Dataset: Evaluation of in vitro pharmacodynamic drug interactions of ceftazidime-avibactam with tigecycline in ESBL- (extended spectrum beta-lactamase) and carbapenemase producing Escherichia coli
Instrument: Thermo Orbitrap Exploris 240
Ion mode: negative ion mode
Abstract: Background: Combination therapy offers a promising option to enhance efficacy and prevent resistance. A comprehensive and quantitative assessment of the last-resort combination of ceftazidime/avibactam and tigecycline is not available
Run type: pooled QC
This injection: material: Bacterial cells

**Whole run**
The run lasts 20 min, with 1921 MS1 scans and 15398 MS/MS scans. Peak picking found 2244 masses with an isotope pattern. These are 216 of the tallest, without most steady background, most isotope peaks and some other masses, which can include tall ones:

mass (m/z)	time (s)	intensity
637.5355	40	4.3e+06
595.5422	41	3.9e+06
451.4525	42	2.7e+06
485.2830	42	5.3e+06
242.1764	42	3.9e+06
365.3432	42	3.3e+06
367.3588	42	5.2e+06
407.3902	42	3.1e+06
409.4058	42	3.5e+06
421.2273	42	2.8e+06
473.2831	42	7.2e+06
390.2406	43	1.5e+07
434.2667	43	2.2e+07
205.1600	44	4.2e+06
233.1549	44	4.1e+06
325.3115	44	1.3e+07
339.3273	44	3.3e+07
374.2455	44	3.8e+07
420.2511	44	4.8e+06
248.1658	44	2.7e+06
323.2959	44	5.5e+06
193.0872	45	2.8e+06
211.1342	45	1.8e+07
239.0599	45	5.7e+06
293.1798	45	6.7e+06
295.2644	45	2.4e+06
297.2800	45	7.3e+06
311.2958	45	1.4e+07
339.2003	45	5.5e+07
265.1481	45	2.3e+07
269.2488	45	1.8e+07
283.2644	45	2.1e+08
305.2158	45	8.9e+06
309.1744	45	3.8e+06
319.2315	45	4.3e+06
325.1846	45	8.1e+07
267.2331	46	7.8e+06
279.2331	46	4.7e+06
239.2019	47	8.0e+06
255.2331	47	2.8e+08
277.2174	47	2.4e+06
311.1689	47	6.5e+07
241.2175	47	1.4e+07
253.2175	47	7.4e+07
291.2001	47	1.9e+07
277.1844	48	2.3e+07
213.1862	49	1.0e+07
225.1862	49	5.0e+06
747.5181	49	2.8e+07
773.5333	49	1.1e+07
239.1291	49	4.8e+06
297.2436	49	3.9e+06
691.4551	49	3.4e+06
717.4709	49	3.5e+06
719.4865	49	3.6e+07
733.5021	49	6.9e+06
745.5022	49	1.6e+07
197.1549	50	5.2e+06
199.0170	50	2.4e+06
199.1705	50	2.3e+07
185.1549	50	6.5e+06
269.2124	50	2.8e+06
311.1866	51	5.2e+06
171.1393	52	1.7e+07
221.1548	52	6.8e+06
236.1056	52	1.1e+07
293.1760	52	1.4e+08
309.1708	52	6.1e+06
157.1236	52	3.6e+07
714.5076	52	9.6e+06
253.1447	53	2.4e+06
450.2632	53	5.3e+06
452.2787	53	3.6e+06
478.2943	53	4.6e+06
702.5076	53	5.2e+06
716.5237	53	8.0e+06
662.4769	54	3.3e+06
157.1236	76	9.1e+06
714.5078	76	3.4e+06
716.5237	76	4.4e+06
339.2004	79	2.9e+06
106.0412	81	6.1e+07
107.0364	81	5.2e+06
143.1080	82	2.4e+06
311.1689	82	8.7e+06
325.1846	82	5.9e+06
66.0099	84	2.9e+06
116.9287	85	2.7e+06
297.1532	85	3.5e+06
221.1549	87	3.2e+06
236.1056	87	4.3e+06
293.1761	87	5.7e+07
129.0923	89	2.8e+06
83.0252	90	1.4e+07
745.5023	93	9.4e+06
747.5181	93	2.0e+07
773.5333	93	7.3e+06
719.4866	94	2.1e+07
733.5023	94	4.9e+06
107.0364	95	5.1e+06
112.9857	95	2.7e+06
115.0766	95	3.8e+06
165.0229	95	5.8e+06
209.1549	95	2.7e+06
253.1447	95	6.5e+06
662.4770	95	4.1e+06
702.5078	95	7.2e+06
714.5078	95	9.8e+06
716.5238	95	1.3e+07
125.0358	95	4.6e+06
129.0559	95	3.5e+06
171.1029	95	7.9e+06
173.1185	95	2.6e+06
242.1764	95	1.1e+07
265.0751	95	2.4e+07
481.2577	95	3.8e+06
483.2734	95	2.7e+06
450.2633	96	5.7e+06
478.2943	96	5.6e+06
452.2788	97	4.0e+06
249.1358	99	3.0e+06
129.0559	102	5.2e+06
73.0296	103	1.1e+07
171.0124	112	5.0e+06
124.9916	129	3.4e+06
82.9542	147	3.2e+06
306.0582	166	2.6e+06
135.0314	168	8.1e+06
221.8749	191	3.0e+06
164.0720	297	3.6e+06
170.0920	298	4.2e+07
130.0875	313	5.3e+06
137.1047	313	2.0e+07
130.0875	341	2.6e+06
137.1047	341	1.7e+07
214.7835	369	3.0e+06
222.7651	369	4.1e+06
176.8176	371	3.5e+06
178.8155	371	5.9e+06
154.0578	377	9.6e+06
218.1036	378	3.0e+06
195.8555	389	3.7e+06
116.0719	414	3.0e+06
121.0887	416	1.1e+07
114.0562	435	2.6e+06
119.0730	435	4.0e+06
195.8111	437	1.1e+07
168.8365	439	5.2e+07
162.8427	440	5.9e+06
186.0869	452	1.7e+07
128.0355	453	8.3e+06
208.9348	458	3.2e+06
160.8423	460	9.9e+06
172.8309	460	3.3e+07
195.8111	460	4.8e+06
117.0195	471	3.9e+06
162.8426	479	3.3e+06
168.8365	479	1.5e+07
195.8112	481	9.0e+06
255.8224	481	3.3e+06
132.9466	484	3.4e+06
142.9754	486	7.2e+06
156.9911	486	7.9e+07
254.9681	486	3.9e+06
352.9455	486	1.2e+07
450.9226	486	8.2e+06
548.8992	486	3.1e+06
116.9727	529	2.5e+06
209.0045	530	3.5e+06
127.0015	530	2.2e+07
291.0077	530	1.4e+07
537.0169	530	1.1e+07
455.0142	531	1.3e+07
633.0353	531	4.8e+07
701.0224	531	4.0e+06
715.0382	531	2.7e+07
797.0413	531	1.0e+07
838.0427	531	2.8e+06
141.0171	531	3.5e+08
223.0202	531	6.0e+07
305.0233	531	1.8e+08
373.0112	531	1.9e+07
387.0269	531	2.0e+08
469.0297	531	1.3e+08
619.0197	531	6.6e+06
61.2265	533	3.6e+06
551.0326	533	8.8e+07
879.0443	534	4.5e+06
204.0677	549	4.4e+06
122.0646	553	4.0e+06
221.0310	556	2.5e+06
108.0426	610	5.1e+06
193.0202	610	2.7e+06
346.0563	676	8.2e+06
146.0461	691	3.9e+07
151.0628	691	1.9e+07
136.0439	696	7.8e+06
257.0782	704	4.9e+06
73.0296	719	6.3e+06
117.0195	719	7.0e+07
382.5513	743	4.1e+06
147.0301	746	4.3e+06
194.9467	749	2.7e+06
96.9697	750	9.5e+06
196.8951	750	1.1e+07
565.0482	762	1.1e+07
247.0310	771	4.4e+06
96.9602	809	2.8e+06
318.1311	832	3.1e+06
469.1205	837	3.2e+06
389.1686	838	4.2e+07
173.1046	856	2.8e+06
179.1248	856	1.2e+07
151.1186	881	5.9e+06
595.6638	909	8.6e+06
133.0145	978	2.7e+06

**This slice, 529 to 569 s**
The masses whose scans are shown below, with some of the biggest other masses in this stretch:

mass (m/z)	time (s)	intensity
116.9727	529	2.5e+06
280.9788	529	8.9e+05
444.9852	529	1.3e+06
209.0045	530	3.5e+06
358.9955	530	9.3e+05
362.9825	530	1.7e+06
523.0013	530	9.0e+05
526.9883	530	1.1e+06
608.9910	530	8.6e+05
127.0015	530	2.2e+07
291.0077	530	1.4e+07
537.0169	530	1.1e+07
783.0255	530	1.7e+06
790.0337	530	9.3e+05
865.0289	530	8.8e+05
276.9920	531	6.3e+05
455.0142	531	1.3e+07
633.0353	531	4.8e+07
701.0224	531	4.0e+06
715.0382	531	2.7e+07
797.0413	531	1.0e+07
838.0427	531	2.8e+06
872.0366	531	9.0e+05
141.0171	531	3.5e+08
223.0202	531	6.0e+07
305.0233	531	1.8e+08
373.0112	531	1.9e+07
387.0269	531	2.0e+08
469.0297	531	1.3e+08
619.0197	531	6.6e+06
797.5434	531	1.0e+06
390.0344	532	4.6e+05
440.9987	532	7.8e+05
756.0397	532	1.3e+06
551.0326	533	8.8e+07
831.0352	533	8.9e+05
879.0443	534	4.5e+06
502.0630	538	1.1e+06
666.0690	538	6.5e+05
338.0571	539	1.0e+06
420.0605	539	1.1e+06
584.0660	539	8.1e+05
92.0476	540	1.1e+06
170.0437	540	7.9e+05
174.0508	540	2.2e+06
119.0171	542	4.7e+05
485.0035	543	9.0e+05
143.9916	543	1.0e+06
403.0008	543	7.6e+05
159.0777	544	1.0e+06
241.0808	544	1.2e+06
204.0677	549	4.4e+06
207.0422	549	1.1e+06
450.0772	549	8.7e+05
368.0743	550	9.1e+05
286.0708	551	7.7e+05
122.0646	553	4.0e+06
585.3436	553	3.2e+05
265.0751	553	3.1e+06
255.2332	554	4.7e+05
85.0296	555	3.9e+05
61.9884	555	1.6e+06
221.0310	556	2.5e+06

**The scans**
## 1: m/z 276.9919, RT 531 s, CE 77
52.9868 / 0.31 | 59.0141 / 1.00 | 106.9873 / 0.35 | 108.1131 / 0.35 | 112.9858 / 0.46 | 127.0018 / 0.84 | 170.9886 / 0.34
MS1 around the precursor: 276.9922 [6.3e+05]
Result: Likely magnesium adduct ion: MgC15H6O2Cl-.

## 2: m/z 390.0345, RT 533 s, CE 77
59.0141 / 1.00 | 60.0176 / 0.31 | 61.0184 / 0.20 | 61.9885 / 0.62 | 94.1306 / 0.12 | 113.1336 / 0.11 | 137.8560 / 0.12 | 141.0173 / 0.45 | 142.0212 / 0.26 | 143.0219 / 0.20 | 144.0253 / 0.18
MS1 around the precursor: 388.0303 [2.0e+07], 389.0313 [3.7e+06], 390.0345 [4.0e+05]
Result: Unassigned.

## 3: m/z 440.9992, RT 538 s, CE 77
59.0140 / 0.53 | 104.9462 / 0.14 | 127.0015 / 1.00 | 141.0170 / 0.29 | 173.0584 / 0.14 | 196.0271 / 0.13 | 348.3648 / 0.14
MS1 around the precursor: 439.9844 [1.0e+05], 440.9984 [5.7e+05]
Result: Likely salt cluster ion: C10H12O10F3Na4-.

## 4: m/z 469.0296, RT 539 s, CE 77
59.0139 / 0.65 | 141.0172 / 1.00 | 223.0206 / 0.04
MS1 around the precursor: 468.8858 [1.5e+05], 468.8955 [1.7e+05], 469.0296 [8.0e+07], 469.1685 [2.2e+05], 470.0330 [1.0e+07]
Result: Likely salt cluster ion: C12H18O12Na5-.

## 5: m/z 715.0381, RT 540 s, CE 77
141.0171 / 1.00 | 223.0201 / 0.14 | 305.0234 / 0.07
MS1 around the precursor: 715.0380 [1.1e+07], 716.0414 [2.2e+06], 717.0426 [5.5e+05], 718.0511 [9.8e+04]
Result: Likely salt cluster ion: C18H27O18Na8-.

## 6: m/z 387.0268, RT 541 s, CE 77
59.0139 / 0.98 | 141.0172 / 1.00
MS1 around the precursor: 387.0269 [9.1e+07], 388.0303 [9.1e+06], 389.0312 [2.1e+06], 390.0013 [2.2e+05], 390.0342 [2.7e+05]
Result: Likely salt cluster ion: C10H15O10Na4-.

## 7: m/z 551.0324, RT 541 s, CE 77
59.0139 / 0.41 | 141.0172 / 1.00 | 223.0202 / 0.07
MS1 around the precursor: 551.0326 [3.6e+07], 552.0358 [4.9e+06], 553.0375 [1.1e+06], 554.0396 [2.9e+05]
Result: Likely salt cluster ion: C14H21O14Na6-.

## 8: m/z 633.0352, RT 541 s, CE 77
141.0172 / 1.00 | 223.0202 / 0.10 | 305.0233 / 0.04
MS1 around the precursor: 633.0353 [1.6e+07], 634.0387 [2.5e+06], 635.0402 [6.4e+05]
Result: Likely salt cluster ion: C16H24O16Na7-.

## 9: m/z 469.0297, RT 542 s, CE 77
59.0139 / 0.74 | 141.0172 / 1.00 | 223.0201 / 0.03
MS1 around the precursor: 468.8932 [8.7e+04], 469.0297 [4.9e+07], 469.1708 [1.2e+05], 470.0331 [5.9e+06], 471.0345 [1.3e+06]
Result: Likely salt cluster ion: C12H18O12Na5-.

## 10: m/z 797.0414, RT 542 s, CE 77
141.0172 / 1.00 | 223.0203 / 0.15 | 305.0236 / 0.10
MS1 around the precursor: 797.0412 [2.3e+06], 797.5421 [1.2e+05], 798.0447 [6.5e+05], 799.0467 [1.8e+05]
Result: Likely salt cluster ion: C20H30O20Na9-.

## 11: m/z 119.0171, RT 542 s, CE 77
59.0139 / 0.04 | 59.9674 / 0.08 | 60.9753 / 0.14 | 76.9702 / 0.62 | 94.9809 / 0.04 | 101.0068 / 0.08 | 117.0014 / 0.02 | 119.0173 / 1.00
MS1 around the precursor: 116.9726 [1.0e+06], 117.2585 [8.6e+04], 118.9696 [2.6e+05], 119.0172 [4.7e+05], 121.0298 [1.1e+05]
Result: Tentative composition C4H7O2S-. Likely class: Sulfonyls.
Assigned peaks:
- 59.0139: C2H3O2- (loss of C2H4S)
- 60.9753: CHOS- (loss of C3H6O)
- 76.9702: CHO2S- (loss of C3H6)
- 101.0068: C4H5OS- (loss of H2O)
- 119.0173: C4H7O2S- (precursor)

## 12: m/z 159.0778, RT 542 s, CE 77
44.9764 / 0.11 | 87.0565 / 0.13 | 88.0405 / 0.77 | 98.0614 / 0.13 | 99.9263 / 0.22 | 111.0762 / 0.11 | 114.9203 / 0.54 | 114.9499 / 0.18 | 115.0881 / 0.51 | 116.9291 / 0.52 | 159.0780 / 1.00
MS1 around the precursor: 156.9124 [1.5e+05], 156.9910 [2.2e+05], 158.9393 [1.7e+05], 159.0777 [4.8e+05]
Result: Ion formula C6H11N2O3-; adduct and structure open. A better scan would help confirm this.

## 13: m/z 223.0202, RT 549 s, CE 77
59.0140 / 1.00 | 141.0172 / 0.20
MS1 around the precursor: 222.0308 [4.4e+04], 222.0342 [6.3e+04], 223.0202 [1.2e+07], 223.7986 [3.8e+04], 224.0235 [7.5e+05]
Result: Likely salt cluster ion: C6H9O6Na2-.

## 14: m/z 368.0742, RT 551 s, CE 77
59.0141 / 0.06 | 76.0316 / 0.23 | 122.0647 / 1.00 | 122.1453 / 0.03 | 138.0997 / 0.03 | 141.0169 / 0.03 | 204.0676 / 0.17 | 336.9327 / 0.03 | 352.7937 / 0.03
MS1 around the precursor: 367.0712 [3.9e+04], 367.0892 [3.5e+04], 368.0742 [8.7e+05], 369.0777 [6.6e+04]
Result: Formula candidates: C15H18N3O4S2- 0.11.

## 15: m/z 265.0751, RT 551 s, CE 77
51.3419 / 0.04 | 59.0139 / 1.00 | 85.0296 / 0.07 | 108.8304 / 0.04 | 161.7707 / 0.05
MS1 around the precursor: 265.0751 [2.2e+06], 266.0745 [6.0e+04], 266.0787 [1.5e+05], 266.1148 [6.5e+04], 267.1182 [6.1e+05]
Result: Tentative composition C10H17O6S-. A better scan would help confirm this.
Assigned peaks:
- 59.0139: C2H3O2-
- 85.0296: C4H5O2-

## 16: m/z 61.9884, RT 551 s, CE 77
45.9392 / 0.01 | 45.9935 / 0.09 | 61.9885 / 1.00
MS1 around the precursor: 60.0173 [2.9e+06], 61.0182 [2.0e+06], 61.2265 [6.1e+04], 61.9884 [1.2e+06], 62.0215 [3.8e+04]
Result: Ion formula NO3-; adduct and structure open. Possibly formed in the source.

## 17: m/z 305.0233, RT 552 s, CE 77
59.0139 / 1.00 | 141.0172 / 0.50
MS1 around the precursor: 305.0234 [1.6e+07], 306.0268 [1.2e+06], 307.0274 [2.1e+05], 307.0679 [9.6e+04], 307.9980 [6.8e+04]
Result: Likely salt cluster ion: C8H12O8Na3-.

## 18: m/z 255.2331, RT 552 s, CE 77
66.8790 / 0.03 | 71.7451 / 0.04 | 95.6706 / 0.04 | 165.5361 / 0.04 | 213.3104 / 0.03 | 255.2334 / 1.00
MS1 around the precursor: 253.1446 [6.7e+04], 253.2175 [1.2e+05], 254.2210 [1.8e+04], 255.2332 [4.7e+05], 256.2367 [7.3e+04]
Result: Ion formula C16H31O2-; adduct and structure open. A better scan would help confirm this.

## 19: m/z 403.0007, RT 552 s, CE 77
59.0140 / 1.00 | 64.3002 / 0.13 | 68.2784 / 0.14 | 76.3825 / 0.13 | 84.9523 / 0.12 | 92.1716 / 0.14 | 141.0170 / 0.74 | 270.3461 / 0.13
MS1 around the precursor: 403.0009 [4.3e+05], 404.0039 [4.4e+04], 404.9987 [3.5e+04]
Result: Likely salt cluster ion: C8H15O12PNa3-. A better scan would help confirm this.

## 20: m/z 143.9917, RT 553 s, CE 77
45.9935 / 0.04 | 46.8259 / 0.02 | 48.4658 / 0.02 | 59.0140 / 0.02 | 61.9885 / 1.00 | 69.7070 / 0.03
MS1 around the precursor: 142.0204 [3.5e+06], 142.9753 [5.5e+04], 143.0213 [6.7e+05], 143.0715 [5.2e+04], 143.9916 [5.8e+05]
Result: Likely salt cluster ion: C2H3NO5Na-.

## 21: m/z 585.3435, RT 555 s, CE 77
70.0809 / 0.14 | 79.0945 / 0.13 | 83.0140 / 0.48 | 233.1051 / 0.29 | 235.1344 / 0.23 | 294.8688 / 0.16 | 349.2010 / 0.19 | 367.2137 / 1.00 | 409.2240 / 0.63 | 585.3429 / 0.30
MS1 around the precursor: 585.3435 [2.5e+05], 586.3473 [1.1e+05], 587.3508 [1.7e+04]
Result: [M-H]- of C34H50O8; probably Cc1cc(CCC(=O)OCCOCCOCCOC(=O)CCc2cc(C)c(O)c(C(C)(C)C)c2)cc(C(C)(C)C)c1O or a near isomer. Likely class: Benzene and substituted derivatives.
Assigned peaks:
- 83.0140: C4H3O2-
- 235.1344: C14H19O3-
- 367.2137: C20H31O6-
- 409.2240: C22H33O7-
- 585.3429: C34H49O8- (precursor)
Candidates for C34H50O8 [M-H]-, with the chance of each:
- 0.22 Cc1cc(CCC(=O)OCCOCCOCCOC(=O)CCc2cc(C)c(O)c(C(C)(C)C)c2)cc(C(C)(C)C)c1O
- 0.09 CCCCc1cc(CCC(=O)OCCOCCOCCOC(=O)CCc2cc(C)c(O)c(CCCC)c2)cc(C)c1O
- 0.06 CCC(C)c1cc(CCC(=O)OCCOCCOCCOC(=O)CCc2cc(C)c(O)c(C(C)CC)c2)cc(C)c1O
- 0.63 none of these

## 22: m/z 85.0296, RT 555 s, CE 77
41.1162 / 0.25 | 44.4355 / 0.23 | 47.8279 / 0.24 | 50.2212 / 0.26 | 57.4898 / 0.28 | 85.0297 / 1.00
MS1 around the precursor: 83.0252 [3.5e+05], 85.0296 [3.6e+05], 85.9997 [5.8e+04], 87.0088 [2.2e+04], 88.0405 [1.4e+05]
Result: Ion formula C4H5O2-; adduct and structure open. A better scan would help confirm this. Much of the strong signal is not assigned to this ion.

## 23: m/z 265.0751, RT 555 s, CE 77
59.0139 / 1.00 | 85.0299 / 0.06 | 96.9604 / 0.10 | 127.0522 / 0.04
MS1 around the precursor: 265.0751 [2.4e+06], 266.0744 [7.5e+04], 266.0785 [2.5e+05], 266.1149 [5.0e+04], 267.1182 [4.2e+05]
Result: Tentative composition C10H17O6S-. A better scan would help confirm this.
Assigned peaks:
- 59.0139: C2H3O2-
- 85.0299: C4H5O2-
- 96.9604: HO4S-

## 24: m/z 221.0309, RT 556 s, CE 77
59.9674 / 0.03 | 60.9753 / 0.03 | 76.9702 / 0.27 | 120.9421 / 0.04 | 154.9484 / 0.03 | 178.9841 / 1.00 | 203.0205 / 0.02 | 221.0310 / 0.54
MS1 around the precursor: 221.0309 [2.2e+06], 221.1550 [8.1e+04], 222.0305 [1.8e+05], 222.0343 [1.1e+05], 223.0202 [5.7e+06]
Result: Likely inorganic or metal-containing ion.

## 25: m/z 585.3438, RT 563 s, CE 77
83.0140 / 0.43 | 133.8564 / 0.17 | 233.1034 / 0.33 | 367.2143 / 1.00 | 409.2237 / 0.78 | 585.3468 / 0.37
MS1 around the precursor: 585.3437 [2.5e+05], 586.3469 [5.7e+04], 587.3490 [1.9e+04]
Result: [M-H]- of C34H50O8; probably Cc1cc(CCC(=O)OCCOCCOCCOC(=O)CCc2cc(C)c(O)c(C(C)(C)C)c2)cc(C(C)(C)C)c1O or a near isomer.
Assigned peaks:
- 83.0140: C4H3O2-
- 233.1034: C10H17O6-
- 367.2143: C20H31O6-
- 409.2237: C22H33O7-
- 585.3468: C34H49O8- (precursor)
Candidates for C34H50O8 [M-H]-, with the chance of each:
- 0.22 Cc1cc(CCC(=O)OCCOCCOCCOC(=O)CCc2cc(C)c(O)c(C(C)(C)C)c2)cc(C(C)(C)C)c1O
- 0.09 CCCCc1cc(CCC(=O)OCCOCCOCCOC(=O)CCc2cc(C)c(O)c(CCCC)c2)cc(C)c1O
- 0.06 CCC(C)c1cc(CCC(=O)OCCOCCOCCOC(=O)CCc2cc(C)c(O)c(C(C)CC)c2)cc(C)c1O
- 0.63 none of these

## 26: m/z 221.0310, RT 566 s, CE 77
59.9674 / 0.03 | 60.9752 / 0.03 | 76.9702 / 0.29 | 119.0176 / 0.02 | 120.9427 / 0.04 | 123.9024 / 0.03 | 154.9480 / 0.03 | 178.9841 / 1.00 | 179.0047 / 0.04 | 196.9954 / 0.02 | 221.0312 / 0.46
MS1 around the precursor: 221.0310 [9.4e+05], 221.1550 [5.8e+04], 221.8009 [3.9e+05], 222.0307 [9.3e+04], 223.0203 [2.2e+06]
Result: Likely inorganic or metal-containing ion.

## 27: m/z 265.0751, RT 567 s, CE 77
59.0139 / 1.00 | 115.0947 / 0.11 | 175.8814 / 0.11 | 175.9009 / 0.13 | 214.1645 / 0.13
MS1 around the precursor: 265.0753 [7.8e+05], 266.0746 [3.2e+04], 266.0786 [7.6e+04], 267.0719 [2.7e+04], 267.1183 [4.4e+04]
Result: Tentative composition C10H17O6S-. A better scan would help confirm this.
Assigned peaks:
- 59.0139: C2H3O2-

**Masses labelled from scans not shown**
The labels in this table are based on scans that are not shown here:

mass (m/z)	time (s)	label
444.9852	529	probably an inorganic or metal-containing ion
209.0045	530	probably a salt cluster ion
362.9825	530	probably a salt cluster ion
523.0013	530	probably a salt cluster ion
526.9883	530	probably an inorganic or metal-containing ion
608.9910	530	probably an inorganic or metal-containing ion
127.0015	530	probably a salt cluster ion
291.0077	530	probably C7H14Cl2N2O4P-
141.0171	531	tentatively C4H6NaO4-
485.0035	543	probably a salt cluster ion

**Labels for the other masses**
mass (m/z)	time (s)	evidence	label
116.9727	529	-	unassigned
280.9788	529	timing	probably [M+Cl]- of the molecule that gives 291.0077 (C6H13Cl2N2O2P)
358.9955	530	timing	probably [M+HCOO+HCOONa]- of the molecule that gives 291.0077 (C6H13Cl2N2O2P)
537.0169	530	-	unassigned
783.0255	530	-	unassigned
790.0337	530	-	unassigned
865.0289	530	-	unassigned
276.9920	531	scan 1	probably a magnesium adduct ion
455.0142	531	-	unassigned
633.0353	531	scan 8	probably a salt cluster ion
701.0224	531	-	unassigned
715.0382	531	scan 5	probably a salt cluster ion
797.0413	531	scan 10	probably a salt cluster ion
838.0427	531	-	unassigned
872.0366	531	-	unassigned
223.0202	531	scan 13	probably a salt cluster ion
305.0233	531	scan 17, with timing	probably [M+CH3COO]- of the molecule that gives 291.0077 (C6H13Cl2N2O2P)
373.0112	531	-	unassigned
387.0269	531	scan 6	probably a salt cluster ion
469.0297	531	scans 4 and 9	probably a salt cluster ion
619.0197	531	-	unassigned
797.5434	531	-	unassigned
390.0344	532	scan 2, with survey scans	probably an isotope peak of 387.0269
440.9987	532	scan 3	probably a salt cluster ion
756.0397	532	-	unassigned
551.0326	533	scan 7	probably a salt cluster ion
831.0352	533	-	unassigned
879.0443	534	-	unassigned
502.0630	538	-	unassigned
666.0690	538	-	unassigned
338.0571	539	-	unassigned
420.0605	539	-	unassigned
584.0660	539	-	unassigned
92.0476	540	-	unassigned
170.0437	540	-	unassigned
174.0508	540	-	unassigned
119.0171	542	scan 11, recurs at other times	tentatively C4H7O2S- (perhaps background, or a peak's tail)
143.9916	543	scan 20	probably a salt cluster ion
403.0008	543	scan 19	probably a salt cluster ion
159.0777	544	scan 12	probably C6H11N2O3-
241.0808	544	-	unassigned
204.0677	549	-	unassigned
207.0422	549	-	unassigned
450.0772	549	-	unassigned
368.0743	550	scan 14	unassigned
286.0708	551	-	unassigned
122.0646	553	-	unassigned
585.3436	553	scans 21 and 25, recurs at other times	likely Cc1cc(CCC(=O)OCCOCCOCCOC(=O)CCc2cc(C)c(O)c(C(C)(C)C)c2)cc(C(C)(C)C)c1O or an isomer, C34H50O8 [M-H]-, usually a lab contaminant (perhaps background, or a peak's tail)
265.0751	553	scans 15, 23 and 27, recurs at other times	tentatively C10H17O6S- (perhaps background, or a peak's tail)
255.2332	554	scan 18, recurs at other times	probably C16H31O2- (perhaps background, or a peak's tail)
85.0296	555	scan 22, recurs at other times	probably C4H5O2- (the spectrum may be mixed) (perhaps background, or a peak's tail)
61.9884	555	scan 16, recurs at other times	probably NO3- (perhaps background, or a peak's tail)
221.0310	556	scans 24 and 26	probably an inorganic or metal-containing ion

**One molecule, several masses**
- At 530 s, 4 masses probably come from one molecule, C6H13Cl2N2O2P: 291.0077 [M+HCOO]-, 305.0233 [M+CH3COO]-, 280.9788 [M+Cl]- and 358.9955 [M+HCOO+HCOONa]-.